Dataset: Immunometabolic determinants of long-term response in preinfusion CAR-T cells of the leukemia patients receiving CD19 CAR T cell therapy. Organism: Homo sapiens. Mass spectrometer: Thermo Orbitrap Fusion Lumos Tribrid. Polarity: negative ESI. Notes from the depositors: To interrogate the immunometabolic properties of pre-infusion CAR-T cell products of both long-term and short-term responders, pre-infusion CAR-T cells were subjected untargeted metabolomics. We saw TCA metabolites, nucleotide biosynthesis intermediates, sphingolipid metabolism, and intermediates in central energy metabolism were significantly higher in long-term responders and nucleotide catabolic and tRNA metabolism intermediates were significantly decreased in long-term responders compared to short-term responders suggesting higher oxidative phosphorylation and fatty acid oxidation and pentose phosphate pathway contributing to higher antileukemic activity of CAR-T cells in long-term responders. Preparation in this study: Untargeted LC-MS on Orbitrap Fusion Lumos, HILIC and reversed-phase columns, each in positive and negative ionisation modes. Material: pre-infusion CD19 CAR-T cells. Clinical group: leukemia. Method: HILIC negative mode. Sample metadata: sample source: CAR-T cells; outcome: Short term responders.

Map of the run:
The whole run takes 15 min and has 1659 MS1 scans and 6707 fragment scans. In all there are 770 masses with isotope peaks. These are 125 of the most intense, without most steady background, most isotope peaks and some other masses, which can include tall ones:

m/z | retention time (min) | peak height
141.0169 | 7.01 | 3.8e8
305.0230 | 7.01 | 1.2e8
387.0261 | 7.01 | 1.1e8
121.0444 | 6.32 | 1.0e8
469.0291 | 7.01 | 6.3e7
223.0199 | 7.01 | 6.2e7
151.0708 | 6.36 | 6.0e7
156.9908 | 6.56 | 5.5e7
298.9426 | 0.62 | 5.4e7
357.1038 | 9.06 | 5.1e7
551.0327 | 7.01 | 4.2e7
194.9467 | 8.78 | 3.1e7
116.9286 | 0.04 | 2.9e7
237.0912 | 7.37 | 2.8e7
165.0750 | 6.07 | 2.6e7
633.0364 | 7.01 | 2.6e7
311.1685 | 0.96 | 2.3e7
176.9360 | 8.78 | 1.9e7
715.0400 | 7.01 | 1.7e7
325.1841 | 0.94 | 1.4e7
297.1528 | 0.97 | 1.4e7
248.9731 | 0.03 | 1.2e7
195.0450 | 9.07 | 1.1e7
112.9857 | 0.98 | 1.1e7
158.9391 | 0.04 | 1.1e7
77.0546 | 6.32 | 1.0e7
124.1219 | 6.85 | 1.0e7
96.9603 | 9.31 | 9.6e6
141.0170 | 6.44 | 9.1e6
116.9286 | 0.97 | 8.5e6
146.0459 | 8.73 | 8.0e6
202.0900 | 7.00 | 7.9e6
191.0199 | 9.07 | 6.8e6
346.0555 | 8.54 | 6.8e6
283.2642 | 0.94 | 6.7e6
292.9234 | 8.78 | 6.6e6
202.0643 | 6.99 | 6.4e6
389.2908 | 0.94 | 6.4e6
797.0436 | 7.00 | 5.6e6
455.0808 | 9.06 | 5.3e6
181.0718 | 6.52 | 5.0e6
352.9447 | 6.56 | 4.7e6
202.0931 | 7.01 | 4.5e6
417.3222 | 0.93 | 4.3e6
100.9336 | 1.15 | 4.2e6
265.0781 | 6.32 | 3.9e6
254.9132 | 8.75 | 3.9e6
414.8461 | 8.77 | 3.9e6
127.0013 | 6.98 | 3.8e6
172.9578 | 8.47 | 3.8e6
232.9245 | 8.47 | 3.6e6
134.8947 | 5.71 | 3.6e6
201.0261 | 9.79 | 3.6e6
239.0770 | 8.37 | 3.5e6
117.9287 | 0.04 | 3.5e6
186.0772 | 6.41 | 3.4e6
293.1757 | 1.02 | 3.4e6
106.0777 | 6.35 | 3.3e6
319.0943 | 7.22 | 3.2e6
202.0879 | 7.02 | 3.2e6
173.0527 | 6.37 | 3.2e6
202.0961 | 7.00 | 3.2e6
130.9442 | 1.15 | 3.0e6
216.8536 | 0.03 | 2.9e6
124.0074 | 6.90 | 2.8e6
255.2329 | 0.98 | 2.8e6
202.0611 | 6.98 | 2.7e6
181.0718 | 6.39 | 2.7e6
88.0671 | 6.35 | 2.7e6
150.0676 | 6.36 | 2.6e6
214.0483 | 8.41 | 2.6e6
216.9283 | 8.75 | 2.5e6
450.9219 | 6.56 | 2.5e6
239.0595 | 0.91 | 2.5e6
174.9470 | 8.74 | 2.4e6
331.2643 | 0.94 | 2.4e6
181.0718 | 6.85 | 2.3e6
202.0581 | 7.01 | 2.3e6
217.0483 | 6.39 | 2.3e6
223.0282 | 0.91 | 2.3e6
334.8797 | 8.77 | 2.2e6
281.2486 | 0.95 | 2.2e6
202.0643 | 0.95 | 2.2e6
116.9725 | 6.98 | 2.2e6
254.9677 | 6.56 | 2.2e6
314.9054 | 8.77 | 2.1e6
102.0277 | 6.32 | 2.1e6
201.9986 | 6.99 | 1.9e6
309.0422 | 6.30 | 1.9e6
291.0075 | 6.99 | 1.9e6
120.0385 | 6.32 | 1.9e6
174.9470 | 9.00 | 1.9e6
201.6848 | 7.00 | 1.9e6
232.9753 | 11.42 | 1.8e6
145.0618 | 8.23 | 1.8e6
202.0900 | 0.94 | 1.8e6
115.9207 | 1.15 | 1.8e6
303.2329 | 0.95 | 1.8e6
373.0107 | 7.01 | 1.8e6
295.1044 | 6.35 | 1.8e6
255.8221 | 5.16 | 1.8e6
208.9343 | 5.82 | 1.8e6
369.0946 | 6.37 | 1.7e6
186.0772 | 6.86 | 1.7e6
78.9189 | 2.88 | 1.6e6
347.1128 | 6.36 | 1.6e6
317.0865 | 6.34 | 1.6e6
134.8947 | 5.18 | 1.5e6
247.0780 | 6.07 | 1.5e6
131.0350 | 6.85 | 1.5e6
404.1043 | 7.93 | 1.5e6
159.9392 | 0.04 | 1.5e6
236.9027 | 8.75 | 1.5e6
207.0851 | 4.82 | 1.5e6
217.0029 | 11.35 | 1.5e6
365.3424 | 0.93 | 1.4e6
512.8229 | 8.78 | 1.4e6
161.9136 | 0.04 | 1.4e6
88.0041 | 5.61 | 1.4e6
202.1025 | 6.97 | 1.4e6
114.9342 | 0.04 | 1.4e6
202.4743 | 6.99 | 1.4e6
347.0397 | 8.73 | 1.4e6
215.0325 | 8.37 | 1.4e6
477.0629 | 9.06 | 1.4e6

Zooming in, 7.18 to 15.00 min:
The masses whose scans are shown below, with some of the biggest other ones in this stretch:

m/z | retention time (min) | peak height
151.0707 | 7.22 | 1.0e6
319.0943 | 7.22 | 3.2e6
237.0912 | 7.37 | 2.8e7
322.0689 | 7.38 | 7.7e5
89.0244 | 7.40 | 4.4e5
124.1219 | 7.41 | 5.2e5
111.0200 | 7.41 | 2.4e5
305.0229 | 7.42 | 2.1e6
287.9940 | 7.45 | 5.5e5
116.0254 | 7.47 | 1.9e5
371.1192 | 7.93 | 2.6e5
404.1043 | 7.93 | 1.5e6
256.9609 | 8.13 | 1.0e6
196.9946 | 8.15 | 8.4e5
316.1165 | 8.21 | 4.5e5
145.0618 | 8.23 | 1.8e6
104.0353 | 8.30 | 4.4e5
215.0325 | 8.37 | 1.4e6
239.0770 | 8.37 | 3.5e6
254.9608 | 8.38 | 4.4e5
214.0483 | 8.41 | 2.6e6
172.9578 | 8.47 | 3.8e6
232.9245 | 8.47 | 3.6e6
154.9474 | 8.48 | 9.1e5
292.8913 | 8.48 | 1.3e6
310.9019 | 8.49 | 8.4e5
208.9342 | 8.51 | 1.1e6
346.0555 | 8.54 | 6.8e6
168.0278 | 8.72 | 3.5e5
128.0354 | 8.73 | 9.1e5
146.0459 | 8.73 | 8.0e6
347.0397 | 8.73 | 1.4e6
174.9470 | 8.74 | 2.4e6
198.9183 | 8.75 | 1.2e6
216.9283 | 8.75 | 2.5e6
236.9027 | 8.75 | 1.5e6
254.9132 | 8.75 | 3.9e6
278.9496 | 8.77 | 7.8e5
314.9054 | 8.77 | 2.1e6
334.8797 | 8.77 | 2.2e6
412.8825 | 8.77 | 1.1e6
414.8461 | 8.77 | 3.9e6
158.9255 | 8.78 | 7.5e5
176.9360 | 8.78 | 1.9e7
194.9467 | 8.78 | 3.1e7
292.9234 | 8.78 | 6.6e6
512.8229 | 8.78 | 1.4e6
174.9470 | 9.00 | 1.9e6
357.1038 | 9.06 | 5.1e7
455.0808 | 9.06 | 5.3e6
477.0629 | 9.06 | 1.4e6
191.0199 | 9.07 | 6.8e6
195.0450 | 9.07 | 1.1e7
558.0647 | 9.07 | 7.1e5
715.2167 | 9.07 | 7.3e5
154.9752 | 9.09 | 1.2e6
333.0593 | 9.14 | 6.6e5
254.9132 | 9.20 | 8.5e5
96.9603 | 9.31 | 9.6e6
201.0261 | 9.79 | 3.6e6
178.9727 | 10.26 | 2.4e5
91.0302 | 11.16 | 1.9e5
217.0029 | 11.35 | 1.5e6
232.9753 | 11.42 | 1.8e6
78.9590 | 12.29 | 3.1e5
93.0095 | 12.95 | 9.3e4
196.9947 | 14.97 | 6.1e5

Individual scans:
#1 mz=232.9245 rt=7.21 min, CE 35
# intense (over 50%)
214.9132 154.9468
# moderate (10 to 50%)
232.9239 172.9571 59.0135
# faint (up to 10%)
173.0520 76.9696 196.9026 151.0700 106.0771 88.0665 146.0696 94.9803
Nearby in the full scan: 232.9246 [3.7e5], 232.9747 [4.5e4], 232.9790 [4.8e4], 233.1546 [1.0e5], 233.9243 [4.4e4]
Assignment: Reads as inorganic or metal-containing ion. Confidence 0.80.

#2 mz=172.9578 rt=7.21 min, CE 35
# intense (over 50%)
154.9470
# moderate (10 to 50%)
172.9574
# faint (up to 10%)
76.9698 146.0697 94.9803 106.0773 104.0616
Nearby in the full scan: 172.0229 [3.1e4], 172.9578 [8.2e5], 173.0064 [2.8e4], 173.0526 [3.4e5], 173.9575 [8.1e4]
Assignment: Reads as inorganic or metal-containing ion. Confidence 0.80.

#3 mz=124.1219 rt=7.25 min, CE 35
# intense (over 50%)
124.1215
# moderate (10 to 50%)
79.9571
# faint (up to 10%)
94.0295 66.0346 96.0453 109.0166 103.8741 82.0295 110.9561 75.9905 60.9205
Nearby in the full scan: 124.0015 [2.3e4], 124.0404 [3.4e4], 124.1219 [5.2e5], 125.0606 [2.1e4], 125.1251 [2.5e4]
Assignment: No formula scored well. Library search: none.

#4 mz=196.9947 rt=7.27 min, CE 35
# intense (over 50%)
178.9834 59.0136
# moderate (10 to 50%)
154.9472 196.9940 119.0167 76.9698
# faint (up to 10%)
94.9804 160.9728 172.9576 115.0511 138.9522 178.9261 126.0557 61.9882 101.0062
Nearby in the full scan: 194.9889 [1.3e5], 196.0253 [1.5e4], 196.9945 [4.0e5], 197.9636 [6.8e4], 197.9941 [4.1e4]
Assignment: Neutral losses: H2O to 178.9834, C3H6 to 154.9472. Ranked ion formulas (unconfirmed): C5H9O4S2- 0.89. Top candidate: [M-H]- of C5H10O4S2. If C5H9O4S2-: assigned ions: 178.9834 C5H7O3S2-, 154.9472 C2H3O4S2-, 119.0167 C4H7O2S-, 94.9804 CH3O3S-, 76.9698 CHO2S-, 59.0136 C2H3O2-. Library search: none.

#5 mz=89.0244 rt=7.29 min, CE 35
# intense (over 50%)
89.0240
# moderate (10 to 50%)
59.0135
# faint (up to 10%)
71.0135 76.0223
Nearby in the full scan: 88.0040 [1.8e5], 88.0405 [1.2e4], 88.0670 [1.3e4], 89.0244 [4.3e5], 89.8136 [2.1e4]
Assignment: Likely formula C3H6O3 ([M-H]-, ion C3H5O3-). Confidence 0.90.
Structure candidates for C3H6O3 [M-H]-, most likely first:
  2-methyloxirane-2,3-diol, CC1(O)OC1O: 0.28
  cyclopropane-1,1,2-triol, OC1CC1(O)O: 0.10
  Dihydroxyacetone, O=C(CO)CO: 0.10
  Methoxyacetic acid, COCC(=O)O: 0.07
  none of these: 0.45
Annotated peaks:
  59.0135 = C2H3O2- (loss of CH2O)
  71.0135 = C3H3O2- (loss of H2O)
  89.0240 = C3H5O3- precursor

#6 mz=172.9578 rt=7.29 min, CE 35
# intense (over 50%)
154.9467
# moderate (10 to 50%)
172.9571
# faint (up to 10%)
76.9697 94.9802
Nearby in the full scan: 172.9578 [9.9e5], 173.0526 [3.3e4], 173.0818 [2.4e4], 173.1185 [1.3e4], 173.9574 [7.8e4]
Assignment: Reads as inorganic or metal-containing ion. Confidence 0.80.

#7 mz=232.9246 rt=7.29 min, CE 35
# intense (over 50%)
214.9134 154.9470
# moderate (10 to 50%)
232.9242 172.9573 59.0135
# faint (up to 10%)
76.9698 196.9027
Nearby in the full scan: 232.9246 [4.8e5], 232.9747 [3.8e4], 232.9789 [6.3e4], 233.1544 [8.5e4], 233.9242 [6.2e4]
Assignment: Reads as inorganic or metal-containing ion. Confidence 0.80.

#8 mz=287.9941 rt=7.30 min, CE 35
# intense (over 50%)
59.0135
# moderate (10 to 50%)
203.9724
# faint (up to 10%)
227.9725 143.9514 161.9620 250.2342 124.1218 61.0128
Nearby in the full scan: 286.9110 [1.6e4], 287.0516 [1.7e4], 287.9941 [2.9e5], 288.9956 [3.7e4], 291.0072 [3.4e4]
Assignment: Ranked ion formulas (unconfirmed): C8H8N3O5P2- 0.54. Top candidate: [M-H]- of C8H9N3O5P2. If C8H8N3O5P2-: fragments: 227.9725 C6H4N3O3P2-, 203.9724 C4H4N3O3P2-, 59.0135 C2H3O2-. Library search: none.

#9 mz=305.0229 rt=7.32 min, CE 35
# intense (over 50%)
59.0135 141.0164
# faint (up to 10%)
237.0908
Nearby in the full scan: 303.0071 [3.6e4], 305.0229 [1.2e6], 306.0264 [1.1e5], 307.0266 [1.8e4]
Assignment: Likely salt cluster ion: C8H12O8Na3-. Confidence 0.96.

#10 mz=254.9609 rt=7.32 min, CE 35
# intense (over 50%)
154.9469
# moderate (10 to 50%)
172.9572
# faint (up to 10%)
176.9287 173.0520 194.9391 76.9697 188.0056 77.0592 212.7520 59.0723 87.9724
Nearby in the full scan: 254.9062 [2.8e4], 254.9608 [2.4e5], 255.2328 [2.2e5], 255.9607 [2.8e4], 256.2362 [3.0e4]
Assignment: Reads as inorganic or metal-containing ion. Confidence 0.80. The spectrum may be mixed.

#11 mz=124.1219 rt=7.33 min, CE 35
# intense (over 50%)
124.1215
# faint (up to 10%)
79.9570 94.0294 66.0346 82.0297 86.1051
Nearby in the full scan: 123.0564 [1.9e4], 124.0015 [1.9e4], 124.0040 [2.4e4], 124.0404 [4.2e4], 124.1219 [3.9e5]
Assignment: No formula scored well. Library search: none.

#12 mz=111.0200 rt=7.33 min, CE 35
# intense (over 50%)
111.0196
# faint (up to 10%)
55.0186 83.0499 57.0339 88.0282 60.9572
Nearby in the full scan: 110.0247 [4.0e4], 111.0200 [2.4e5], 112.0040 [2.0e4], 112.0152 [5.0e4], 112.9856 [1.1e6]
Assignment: Likely formula C4H4N2O2 ([M-H]-, ion C4H3N2O2-).

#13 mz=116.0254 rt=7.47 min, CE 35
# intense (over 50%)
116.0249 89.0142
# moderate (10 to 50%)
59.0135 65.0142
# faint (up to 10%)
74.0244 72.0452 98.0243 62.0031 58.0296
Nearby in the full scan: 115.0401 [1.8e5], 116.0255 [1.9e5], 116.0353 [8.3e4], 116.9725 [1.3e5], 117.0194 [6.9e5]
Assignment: Likely formula C6H3N3 ([M-H]-, ion C6H2N3-).

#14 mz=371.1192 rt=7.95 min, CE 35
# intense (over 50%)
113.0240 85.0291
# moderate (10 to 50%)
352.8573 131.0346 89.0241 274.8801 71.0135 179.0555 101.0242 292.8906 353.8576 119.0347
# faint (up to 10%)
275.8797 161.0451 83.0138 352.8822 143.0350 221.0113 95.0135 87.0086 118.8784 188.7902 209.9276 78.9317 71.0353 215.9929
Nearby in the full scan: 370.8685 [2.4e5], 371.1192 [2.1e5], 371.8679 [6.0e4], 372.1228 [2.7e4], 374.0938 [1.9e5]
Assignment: Ion formula C13H23O12-; adduct and structure open. Confidence 0.99.
Annotated peaks:
  71.0135 = C3H3O2-
  83.0138 = C4H3O2-
  85.0291 = C4H5O2-
  89.0241 = C3H5O3-
  101.0242 = C4H5O3-
  113.0240 = C5H5O3-
  119.0347 = C4H7O4-
  131.0346 = C5H7O4-
  161.0451 = C6H9O5-
  179.0555 = C6H11O6-

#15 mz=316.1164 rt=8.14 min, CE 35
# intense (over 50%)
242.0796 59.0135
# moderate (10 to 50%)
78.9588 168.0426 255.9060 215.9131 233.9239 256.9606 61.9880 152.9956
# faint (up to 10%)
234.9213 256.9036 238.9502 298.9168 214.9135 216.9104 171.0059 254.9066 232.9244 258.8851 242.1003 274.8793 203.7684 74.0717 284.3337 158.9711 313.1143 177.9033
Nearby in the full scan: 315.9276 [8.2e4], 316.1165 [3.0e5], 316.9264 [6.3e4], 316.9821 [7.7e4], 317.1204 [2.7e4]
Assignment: Ion formula C10H23NO8P-; adduct and structure open. Confidence 0.99. Class: Glycerophospholipids.
Annotated peaks:
  59.0135 = C2H3O2-
  78.9588 = O3P-
  152.9956 = C3H6O5P-
  168.0426 = C4H11NO4P-
  171.0059 = C3H8O6P-
  242.0796 = C7H17NO6P- (loss of C3H6O2)

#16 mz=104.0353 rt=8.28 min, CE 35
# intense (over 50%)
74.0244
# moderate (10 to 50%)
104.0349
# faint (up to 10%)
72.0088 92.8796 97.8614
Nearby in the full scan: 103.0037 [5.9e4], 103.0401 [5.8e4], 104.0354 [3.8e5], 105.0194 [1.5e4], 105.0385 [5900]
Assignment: Likely formula C3H7NO3 ([M-H]-, ion C3H6NO3-). Confidence 0.98.
Structure candidates for C3H7NO3 [M-H]-, most likely first:
  SERINE, NC(CO)C(=O)O: 0.41
  2,3-dihydroxypropanamide, NC(=O)C(O)CO: 0.05
  none of these: 0.54
Annotated peaks:
  74.0244 = C2H4NO2- (loss of CH2O)
  104.0349 = C3H6NO3- precursor

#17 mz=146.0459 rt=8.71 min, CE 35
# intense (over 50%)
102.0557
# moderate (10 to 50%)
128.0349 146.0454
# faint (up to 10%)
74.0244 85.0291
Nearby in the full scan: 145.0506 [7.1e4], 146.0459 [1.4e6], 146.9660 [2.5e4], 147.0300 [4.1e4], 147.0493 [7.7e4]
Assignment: [M-H]- of C5H9NO4; best candidate, uncertain: glutamic acid, NC(CCC(=O)O)C(=O)O. Confidence 0.65. Class: Carboxylic acids and derivatives.
Structure candidates for C5H9NO4 [M-H]-, most likely first:
  glutamic acid, NC(CCC(=O)O)C(=O)O: 0.65
  none of these: 0.35
Annotated peaks:
  102.0557 = C4H8NO2- (loss of CO2)
  128.0349 = C5H6NO3- (loss of H2O)
  146.0454 = C5H8NO4- precursor

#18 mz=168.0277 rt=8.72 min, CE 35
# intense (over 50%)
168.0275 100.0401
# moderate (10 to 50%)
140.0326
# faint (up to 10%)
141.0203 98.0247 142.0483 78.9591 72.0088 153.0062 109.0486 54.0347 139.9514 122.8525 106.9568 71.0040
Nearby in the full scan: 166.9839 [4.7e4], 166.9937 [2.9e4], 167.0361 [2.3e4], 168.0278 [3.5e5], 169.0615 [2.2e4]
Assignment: Elutes with scan 17, and together they fit one molecule, C5H9NO4, as [M-H]- there and [M+Na-2H]- here. The ion is then C5H7NNaO4-.
Annotated peaks:
  98.0247 = C4H4NO2- (loss of CH3NaO2)
  100.0401 = C4H6NO2- (loss of CHNaO2)
  140.0326 = C4H7NNaO3- (loss of CO)
  168.0275 = C5H7NNaO4- precursor

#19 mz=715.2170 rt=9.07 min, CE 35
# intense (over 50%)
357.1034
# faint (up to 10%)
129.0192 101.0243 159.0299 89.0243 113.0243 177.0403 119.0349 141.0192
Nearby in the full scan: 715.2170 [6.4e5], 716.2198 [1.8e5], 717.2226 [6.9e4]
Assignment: Ion formula C24H43O24-; adduct and structure open. Confidence 0.92.
Annotated peaks:
  129.0192 = C5H5O4-
  357.1034 = C12H21O12-

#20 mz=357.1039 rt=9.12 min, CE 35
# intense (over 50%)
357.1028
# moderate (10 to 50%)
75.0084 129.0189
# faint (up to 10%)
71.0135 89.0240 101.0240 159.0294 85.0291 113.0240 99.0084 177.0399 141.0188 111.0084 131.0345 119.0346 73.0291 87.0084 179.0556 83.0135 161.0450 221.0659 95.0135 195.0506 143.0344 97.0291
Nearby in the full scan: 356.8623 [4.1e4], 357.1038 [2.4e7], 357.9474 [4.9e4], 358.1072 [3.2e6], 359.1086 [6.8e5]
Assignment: [M-H]- of Lactobionic acid (C12H22O12); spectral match. O=C(O)C(O)C(O)C(OC1OC(CO)C(O)C(O)C1O)C(O)CO Isomers are not excluded. (Lipids and lipid-like molecules > Fatty Acyls).
Annotated peaks:
  71.0135 = C3H3O2-
  73.0291 = C3H5O2-
  75.0084 = C2H3O3-
  83.0135 = C4H3O2-
  85.0291 = C4H5O2-
  87.0084 = C3H3O3-
  89.0240 = C3H5O3-
  95.0135 = C5H3O2-
  97.0291 = C5H5O2-
  99.0084 = C4H3O3-
  101.0240 = C4H5O3-
  111.0084 = C5H3O3-
  113.0240 = C5H5O3-
  119.0346 = C4H7O4-
  129.0189 = C5H5O4-
  131.0345 = C5H7O4-
  141.0188 = C6H5O4-
  143.0344 = C6H7O4-
  159.0294 = C6H7O5-
  161.0450 = C6H9O5-
  177.0399 = C6H9O6-
  179.0556 = C6H11O6-
  195.0506 = C6H11O7-
  221.0659 = C8H13O7-
  357.1028 = C12H21O12- precursor

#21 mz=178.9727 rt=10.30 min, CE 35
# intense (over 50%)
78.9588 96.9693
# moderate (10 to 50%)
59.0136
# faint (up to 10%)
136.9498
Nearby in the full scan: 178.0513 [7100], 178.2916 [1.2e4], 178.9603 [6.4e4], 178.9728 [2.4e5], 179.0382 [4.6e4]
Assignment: Likely salt cluster ion: C2H5O6PNa-. Confidence 0.96.

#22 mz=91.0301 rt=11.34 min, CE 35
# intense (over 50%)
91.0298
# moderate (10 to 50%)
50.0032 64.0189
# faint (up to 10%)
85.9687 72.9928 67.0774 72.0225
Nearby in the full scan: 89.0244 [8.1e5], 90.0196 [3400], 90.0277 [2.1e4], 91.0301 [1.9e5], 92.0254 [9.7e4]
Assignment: Likely formula C5H4N2 ([M-H]-, ion C5H3N2-). Confidence 0.97.
Structure candidates for C5H4N2 [M-H]-, most likely first:
  Pyrrole-2-carbonitrile, N#Cc1ccc[nH]1: 0.15
  1H-pyrrole-3-carbonitrile, N#Cc1cc[nH]c1: 0.04
  none of these: 0.81
Annotated peaks:
  50.0032 = C3N- (loss of C2H3N)
  64.0189 = C4H2N- (loss of HCN)
  91.0298 = C5H3N2- precursor

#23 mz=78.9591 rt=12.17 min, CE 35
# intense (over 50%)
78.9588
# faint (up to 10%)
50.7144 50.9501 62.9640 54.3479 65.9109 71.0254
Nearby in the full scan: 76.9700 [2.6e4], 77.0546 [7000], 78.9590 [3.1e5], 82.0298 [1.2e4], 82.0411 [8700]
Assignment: Reads as inorganic or metal-containing ion. Confidence 0.65.

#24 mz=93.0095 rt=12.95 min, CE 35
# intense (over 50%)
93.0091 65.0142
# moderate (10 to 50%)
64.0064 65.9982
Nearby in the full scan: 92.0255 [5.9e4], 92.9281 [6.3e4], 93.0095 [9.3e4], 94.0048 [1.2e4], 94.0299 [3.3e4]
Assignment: [M-H]- of C4H2N2O; best candidate, uncertain: 2-(hydroxymethylidene)propanedinitrile, N#CC(C#N)=CO. Confidence 0.52.
Structure candidates for C4H2N2O [M-H]-, most likely first:
  2-(hydroxymethylidene)propanedinitrile, N#CC(C#N)=CO: 0.52
  none of these: 0.48
Annotated peaks:
  64.0064 = C3N2-•
  65.0142 = C3HN2- (loss of CO)
  65.9982 = C3NO- (loss of HCN)
  93.0091 = C4HN2O- precursor

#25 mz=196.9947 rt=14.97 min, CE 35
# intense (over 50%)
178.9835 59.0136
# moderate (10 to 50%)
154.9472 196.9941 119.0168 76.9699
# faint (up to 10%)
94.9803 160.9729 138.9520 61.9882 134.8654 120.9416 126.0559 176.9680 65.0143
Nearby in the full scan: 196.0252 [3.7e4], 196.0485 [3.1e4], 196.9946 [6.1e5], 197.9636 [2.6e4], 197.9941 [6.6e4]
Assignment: Best formula C5H10O4S2 as [M-H]-; not identified further.
Annotated peaks:
  59.0136 = C2H3O2-
  76.9699 = CHO2S-
  94.9803 = CH3O3S-
  119.0168 = C4H7O2S- (loss of CH2O2S)
  154.9472 = C2H3O4S2- (loss of C3H6)
  178.9835 = C5H7O3S2- (loss of H2O)
  196.9941 = C5H9O4S2- precursor

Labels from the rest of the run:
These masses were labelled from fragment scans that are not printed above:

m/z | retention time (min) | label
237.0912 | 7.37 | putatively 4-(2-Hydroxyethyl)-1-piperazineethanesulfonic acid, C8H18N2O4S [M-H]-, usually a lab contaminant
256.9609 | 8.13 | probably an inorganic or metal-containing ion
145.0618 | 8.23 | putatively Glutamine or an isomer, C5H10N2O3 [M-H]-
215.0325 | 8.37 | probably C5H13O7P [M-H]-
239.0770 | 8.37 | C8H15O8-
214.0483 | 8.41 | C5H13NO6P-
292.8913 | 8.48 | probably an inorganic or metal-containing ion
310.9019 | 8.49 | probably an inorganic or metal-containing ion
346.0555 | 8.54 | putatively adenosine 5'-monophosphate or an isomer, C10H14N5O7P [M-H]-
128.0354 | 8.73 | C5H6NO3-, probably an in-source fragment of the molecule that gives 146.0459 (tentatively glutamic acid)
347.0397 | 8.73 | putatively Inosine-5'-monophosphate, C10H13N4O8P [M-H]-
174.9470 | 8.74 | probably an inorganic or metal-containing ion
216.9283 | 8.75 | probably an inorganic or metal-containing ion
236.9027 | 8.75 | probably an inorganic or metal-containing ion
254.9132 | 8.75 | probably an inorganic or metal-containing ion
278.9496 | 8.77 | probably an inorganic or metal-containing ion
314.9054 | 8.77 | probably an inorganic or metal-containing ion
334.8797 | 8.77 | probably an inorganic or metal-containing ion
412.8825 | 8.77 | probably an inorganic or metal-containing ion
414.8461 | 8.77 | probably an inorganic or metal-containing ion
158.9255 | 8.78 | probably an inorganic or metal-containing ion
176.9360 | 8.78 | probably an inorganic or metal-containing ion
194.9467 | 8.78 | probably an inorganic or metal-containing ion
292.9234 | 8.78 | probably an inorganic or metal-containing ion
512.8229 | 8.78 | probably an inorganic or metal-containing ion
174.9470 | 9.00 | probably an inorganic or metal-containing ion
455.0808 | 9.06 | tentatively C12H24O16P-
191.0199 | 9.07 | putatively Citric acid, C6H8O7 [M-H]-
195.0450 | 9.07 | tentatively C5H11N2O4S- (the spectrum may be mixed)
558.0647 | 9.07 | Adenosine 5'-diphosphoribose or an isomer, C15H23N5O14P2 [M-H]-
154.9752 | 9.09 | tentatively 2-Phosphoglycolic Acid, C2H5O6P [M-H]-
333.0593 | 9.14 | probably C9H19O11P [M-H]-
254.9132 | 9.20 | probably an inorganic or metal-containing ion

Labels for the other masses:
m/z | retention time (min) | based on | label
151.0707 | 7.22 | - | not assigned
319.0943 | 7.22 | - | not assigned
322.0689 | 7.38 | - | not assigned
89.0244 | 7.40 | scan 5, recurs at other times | probably C3H6O3 [M-H]- (perhaps background, or a peak's tail)
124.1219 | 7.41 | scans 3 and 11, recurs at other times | not assigned (perhaps background, or a peak's tail)
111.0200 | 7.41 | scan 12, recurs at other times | probably C4H4N2O2 [M-H]- (perhaps background, or a peak's tail)
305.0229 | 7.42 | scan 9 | probably a salt cluster ion
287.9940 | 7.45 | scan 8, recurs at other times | not assigned (perhaps background, or a peak's tail)
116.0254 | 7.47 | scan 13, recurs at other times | probably C6H3N3 [M-H]- (perhaps background, or a peak's tail)
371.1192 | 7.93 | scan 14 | C13H23O12-
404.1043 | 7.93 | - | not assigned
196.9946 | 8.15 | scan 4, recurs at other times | not assigned (perhaps background, or a peak's tail)
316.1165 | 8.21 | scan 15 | C10H23NO8P-
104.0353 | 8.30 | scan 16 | probably C3H7NO3 [M-H]-
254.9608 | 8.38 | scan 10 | probably an inorganic or metal-containing ion
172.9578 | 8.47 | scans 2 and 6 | probably an inorganic or metal-containing ion
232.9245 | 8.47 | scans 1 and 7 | probably an inorganic or metal-containing ion
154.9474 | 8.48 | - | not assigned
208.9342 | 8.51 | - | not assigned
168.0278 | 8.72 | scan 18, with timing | probably [M+Na-2H]- of the molecule that gives 146.0459 (tentatively glutamic acid)
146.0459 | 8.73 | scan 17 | tentatively glutamic acid, C5H9NO4 [M-H]-
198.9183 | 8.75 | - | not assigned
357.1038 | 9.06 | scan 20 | putatively Lactobionic acid or an isomer, C12H22O12 [M-H]-
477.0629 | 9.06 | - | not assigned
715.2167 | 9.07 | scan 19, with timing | probably [2M-H]- of the molecule that gives 357.1038 (putatively Lactobionic acid or an isomer)
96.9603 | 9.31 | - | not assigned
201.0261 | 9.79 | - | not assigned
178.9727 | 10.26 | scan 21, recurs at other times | probably a salt cluster ion (perhaps background, or a peak's tail)
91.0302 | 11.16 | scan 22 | probably C5H4N2 [M-H]-
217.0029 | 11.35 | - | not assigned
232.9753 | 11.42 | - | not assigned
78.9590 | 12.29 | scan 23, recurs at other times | probably an inorganic or metal-containing ion (perhaps background, or a peak's tail)
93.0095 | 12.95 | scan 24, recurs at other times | tentatively 2-(hydroxymethylidene)propanedinitrile, C4H2N2O [M-H]- (perhaps background, or a peak's tail)
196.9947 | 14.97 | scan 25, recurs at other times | probably C5H10O4S2 [M-H]- (perhaps background, or a peak's tail)

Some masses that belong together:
- At 8.73 min, 3 masses probably come from one molecule, tentatively glutamic acid (C5H9NO4): 146.0459 [M-H]-, 168.0278 [M+Na-2H]- and 128.0354 fragment.
- At 9.06 min, 2 masses probably come from one molecule, putatively Lactobionic acid or an isomer (C12H22O12): 357.1038 [M-H]- and 715.2167 [2M-H]-.